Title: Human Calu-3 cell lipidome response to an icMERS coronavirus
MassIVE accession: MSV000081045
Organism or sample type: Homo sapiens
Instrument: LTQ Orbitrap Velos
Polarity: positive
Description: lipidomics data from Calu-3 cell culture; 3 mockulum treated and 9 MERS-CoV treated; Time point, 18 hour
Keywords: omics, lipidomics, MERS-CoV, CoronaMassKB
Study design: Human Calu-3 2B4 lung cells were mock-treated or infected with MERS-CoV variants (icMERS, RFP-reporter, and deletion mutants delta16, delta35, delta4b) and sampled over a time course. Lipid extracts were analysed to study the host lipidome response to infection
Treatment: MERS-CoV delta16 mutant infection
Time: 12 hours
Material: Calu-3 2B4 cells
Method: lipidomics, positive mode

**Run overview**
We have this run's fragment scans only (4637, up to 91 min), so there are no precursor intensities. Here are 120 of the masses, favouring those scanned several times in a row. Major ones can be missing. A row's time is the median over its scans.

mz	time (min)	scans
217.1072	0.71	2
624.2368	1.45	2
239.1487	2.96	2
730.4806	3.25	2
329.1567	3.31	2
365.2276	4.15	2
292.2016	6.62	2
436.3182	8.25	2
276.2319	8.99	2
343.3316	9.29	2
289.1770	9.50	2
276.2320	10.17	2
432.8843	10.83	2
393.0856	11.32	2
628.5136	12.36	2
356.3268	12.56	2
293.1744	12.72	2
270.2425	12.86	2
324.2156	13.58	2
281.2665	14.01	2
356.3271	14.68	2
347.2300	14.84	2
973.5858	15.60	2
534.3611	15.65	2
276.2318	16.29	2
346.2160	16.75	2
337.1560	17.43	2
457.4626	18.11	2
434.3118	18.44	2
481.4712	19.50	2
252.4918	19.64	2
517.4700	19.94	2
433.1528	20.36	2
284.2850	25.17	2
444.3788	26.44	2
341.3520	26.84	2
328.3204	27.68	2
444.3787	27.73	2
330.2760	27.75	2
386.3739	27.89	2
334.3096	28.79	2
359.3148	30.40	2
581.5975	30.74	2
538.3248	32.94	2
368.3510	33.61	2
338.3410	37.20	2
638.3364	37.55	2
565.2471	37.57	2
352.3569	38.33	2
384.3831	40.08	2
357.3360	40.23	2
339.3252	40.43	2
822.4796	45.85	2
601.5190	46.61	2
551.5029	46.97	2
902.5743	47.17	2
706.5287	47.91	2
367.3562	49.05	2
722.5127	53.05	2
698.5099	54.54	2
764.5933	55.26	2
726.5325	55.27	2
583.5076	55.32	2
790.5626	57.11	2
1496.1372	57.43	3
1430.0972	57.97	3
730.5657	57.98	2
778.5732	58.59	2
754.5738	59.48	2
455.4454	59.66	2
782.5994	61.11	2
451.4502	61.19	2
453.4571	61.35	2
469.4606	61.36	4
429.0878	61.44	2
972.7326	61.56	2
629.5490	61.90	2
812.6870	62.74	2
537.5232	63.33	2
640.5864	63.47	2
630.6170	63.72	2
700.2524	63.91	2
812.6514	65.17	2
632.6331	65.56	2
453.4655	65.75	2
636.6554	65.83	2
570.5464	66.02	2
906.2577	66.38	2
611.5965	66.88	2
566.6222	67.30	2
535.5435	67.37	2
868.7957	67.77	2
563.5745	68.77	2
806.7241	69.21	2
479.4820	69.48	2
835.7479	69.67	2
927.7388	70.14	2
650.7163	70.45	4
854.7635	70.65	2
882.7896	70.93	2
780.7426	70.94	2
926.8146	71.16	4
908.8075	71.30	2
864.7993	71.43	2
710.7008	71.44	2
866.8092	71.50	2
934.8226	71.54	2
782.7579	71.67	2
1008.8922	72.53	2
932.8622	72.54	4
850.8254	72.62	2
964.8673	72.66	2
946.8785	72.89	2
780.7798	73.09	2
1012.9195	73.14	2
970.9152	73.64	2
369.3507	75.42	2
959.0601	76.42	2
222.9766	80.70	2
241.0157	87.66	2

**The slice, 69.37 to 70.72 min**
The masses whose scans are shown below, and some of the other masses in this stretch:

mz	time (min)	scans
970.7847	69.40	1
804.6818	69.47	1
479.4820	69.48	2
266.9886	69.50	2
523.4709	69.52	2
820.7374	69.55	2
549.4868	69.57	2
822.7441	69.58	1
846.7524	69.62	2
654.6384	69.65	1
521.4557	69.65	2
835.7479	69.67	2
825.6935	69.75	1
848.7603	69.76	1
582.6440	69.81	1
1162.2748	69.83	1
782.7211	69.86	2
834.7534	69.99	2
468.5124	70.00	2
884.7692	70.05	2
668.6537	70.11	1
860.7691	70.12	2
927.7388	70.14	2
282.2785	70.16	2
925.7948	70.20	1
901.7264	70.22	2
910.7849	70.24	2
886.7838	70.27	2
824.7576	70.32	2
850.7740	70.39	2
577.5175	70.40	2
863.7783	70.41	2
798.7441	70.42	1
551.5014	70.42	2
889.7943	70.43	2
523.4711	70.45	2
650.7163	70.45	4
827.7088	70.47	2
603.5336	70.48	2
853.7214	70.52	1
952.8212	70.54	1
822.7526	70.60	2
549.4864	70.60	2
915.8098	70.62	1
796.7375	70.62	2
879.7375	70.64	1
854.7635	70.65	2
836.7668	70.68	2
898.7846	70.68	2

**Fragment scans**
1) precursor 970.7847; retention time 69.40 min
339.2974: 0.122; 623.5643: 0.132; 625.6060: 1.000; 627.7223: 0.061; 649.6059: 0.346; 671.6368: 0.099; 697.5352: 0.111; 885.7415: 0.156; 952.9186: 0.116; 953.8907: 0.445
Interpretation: Ion formula probably C63H104NO6+.

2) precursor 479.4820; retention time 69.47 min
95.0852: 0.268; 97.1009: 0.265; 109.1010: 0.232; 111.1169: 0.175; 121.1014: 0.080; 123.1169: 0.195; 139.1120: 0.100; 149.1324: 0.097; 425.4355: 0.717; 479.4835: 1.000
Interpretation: Ion formula probably C32H63O2+.
Peak formulas, by exact mass: 95.0852 = C7H11+; 97.1009 = C7H13+; 109.1010 = C8H13+; 111.1169 = C8H15+; 121.1014 = C9H13+; 123.1169 = C9H15+; 139.1120 = C9H15O+; 149.1324 = C11H17+; 425.4355 = C28H57O2+ (C4H6 lost); 479.4835 = C32H63O2+ (precursor)

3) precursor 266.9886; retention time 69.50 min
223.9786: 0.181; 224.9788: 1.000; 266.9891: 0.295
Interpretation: Reads as inorganic or metal-containing ion.

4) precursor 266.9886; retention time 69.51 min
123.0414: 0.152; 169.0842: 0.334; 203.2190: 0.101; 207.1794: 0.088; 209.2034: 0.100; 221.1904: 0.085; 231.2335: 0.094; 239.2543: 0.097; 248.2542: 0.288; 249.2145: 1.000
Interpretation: Reads as inorganic or metal-containing ion. A better scan would help confirm this.

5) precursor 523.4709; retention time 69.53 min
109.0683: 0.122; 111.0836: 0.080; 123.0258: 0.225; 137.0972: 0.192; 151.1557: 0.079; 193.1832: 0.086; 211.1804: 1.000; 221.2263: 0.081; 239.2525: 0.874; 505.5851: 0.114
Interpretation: Ion formula C33H63O4+; adduct and structure open. A better scan would help confirm this.

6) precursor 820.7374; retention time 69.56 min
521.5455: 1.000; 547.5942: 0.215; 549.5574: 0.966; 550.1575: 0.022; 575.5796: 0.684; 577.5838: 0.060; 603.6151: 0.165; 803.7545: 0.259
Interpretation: Ion formula C51H98NO6+; adduct and structure open. A better scan would help confirm this.

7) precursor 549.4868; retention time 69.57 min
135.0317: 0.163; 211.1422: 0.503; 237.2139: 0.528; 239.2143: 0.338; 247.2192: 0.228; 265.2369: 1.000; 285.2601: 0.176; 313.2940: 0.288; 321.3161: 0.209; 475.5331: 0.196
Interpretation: Ion formula C35H65O4+; adduct and structure open. A better scan would help confirm this.

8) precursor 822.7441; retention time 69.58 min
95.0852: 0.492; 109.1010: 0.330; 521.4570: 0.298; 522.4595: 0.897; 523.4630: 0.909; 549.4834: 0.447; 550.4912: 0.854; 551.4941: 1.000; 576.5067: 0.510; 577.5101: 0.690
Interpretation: Ion formula probably C51H98NO6+. The selected precursor is its M+2 isotope peak.

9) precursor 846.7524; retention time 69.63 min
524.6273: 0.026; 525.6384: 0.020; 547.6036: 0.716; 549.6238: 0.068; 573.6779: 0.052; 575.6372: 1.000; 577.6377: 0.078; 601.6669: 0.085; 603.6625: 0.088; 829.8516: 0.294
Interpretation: Ion formula probably C53H100NO6+.

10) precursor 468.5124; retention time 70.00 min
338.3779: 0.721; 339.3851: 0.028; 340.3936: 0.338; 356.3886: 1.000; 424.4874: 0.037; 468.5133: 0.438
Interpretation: Likely formula C31H66NO ([M]+, ion C31H66NO+).
Peak formulas, by exact mass: 338.3779 = C23H48N+ (C8H18O lost); 340.3936 = C23H50N+ (C8H16O lost); 356.3886 = C23H50NO+ (C8H16 lost); 468.5133 = C31H66NO+ (precursor)

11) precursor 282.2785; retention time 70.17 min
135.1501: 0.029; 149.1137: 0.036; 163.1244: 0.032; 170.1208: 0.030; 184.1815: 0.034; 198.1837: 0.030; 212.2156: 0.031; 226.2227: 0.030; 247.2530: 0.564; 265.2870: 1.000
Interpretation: Ion formula C18H36NO+; adduct and structure open. A better scan would help confirm this. Some main peaks are unassigned, so the spectrum may be mixed.

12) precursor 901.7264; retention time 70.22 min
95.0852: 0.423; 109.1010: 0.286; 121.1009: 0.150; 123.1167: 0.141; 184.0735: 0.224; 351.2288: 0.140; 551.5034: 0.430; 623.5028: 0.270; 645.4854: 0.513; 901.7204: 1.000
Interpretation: Fragments with one fitting formula: 123.1167 C9H15+, 121.1009 C9H13+, 109.1010 C8H13+, 95.0852 C7H11+.

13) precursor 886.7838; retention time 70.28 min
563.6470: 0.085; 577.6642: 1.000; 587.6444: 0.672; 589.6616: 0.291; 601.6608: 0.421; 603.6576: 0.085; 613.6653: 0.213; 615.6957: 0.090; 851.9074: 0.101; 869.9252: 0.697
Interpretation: Ion formula probably C56H104NO6+.

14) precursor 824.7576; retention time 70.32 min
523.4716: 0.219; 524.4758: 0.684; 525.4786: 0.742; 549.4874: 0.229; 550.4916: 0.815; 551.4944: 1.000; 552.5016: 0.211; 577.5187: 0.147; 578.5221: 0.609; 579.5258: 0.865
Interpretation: No annotation.

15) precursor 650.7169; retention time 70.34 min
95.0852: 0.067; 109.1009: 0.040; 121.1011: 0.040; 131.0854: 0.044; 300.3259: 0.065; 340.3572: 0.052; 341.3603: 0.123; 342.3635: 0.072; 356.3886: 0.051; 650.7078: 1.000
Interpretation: Reads as inorganic or metal-containing ion. A better scan would help confirm this.

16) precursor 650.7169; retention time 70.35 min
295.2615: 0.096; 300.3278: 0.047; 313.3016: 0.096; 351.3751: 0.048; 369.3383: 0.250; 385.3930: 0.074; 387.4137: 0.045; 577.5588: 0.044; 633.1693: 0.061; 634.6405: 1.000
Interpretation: Reads as inorganic or metal-containing ion. A better scan would help confirm this.

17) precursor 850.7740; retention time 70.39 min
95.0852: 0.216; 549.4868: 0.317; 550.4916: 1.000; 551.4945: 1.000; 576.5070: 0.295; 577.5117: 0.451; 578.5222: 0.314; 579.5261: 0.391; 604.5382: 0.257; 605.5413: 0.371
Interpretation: Ion formula probably C53H102NO6+. The selected precursor is its M+2 isotope peak.

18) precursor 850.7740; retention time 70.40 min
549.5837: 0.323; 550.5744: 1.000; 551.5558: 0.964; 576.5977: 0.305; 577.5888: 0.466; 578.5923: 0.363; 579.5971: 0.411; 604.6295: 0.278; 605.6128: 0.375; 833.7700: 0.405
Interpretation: Ion formula probably C53H102NO6+. The selected precursor is its M+2 isotope peak.

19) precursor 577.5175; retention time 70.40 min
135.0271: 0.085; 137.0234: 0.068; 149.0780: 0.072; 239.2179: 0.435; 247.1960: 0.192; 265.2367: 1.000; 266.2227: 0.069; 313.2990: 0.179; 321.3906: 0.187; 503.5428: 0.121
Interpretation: Ion formula probably C37H69O4+. A better scan would help confirm this.

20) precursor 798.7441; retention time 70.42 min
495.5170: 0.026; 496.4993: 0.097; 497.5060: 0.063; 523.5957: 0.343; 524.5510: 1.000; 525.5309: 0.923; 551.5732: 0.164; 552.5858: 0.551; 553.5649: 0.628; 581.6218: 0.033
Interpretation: Ion formula probably C49H98NO6+. The selected precursor is its M+2 isotope peak.

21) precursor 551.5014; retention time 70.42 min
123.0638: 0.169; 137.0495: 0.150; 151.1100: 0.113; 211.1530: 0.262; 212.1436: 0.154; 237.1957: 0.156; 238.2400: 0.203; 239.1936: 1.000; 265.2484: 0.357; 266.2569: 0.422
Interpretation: Ion formula probably C35H67O4+. A better scan would help confirm this.

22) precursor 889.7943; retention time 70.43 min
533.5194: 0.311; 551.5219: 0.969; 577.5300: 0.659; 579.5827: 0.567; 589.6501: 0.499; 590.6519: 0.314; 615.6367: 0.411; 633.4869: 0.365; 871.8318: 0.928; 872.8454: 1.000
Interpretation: Ion formula probably C55H105N2O6+. This ion alone may not settle the call.

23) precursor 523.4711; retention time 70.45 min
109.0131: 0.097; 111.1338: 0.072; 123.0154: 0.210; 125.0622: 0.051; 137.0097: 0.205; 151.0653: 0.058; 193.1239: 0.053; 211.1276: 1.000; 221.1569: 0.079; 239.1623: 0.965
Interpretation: Ion formula C33H63O4+; adduct and structure open. A better scan would help confirm this.

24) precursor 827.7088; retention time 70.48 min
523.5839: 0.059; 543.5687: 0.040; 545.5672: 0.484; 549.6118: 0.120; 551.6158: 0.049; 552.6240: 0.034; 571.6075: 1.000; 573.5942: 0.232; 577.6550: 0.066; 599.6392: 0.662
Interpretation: Ion formula C51H96NaO6+; adduct and structure open. A better scan would help confirm this.

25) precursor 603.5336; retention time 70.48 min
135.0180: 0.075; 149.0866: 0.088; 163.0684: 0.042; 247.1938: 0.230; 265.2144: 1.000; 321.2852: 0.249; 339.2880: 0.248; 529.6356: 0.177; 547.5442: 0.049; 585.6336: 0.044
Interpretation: Ion formula probably C39H71O4+.

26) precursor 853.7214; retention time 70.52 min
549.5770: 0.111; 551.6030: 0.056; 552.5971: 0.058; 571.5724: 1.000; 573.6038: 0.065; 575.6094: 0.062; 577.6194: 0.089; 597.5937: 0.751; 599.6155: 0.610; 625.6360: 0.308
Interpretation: Ion formula probably C53H98NaO6+. A better scan would help confirm this.

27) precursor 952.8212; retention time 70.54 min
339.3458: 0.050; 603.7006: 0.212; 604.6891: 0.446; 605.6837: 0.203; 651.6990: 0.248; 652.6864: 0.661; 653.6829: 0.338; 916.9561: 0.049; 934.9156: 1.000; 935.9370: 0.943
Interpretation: Ion formula probably C61H108NO6+. The selected precursor is its M+2 isotope peak.

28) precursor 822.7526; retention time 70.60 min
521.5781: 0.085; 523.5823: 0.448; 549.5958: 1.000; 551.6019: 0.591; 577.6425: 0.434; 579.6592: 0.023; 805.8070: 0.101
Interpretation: Ion formula probably C51H100NO6+. A better scan would help confirm this.
Peak formulas, by exact mass: 523.5823 = C36H75O+; 549.5958 = C38H77O+

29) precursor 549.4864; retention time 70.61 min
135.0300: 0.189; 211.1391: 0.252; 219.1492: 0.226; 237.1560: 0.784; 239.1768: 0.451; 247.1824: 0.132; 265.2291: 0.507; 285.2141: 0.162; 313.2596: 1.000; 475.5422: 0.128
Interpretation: Ion formula probably C35H65O4+. A better scan would help confirm this.

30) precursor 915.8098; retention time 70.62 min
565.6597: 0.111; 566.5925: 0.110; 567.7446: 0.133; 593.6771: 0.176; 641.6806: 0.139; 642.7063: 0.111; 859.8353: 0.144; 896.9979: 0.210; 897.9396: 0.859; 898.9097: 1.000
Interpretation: Ion formula probably C57H107N2O6+. This ion alone may not settle the call.

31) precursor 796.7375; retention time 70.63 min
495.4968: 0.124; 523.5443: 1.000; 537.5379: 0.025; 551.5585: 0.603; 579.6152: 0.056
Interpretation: Ion formula probably C49H98NO6+.
Peak formulas, by exact mass: 523.5443 = C35H71O2+

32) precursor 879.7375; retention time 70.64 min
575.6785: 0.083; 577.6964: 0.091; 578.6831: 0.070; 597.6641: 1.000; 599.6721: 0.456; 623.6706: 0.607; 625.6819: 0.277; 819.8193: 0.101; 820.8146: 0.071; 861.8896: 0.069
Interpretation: Ion formula C55H100NaO6+; adduct and structure open. A better scan would help confirm this.

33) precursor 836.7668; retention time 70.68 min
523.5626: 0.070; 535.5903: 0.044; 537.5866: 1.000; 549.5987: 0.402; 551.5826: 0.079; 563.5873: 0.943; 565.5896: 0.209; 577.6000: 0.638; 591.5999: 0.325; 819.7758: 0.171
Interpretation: Ion formula probably C52H102NO6+. A better scan would help confirm this.

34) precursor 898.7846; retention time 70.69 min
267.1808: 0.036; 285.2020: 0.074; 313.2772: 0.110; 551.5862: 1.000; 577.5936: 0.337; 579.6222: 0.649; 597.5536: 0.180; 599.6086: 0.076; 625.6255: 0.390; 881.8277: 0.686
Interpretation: Ion formula probably C57H104NO6+.

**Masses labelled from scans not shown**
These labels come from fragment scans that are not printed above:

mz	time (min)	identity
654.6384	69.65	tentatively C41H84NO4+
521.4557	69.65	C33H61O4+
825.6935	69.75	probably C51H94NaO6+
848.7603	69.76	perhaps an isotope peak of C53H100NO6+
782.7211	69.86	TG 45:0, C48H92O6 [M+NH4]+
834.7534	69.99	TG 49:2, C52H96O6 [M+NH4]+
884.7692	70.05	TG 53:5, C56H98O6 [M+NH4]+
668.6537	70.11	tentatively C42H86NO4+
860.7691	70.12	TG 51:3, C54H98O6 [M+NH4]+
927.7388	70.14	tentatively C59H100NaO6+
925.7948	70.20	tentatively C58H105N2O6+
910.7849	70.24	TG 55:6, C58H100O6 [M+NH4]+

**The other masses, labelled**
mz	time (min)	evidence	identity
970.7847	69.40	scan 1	tentatively C63H104NO6+
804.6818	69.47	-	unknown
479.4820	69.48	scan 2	tentatively C32H63O2+
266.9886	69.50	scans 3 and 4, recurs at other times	probably an inorganic or metal-containing ion (perhaps background, or a peak's tail)
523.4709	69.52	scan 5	probably C33H63O4+
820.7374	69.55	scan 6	probably C51H98NO6+
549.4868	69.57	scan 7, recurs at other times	probably C35H65O4+ (perhaps background, or a peak's tail)
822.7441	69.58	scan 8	perhaps an isotope peak of C51H98NO6+
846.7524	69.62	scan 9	tentatively C53H100NO6+
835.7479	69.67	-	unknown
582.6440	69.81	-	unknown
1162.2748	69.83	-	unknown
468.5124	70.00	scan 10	probably C31H66NO [M]+
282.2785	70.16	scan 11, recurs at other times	probably C18H36NO+ (the spectrum may be mixed) (perhaps background, or a peak's tail)
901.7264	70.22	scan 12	unknown
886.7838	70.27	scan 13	tentatively C56H104NO6+
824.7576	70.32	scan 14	unknown
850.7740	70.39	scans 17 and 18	perhaps an isotope peak of C53H102NO6+
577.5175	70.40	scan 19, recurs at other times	tentatively C37H69O4+ (perhaps background, or a peak's tail)
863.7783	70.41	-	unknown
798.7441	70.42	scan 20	perhaps an isotope peak of C49H98NO6+
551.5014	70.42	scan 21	tentatively C35H67O4+
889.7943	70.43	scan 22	tentatively C55H105N2O6+
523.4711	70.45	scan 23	probably C33H63O4+
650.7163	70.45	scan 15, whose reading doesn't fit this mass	unknown
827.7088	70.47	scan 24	probably C51H96NaO6+
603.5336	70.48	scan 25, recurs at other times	tentatively C39H71O4+ (perhaps background, or a peak's tail)
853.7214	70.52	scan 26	tentatively C53H98NaO6+
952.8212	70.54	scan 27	perhaps an isotope peak of C61H108NO6+
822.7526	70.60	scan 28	tentatively C51H100NO6+
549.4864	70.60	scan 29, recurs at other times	tentatively C35H65O4+ (perhaps background, or a peak's tail)
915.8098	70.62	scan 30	tentatively C57H107N2O6+
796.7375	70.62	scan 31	tentatively C49H98NO6+
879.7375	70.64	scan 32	probably C55H100NaO6+
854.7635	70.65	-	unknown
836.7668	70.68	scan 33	tentatively C52H102NO6+
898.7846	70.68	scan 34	tentatively C57H104NO6+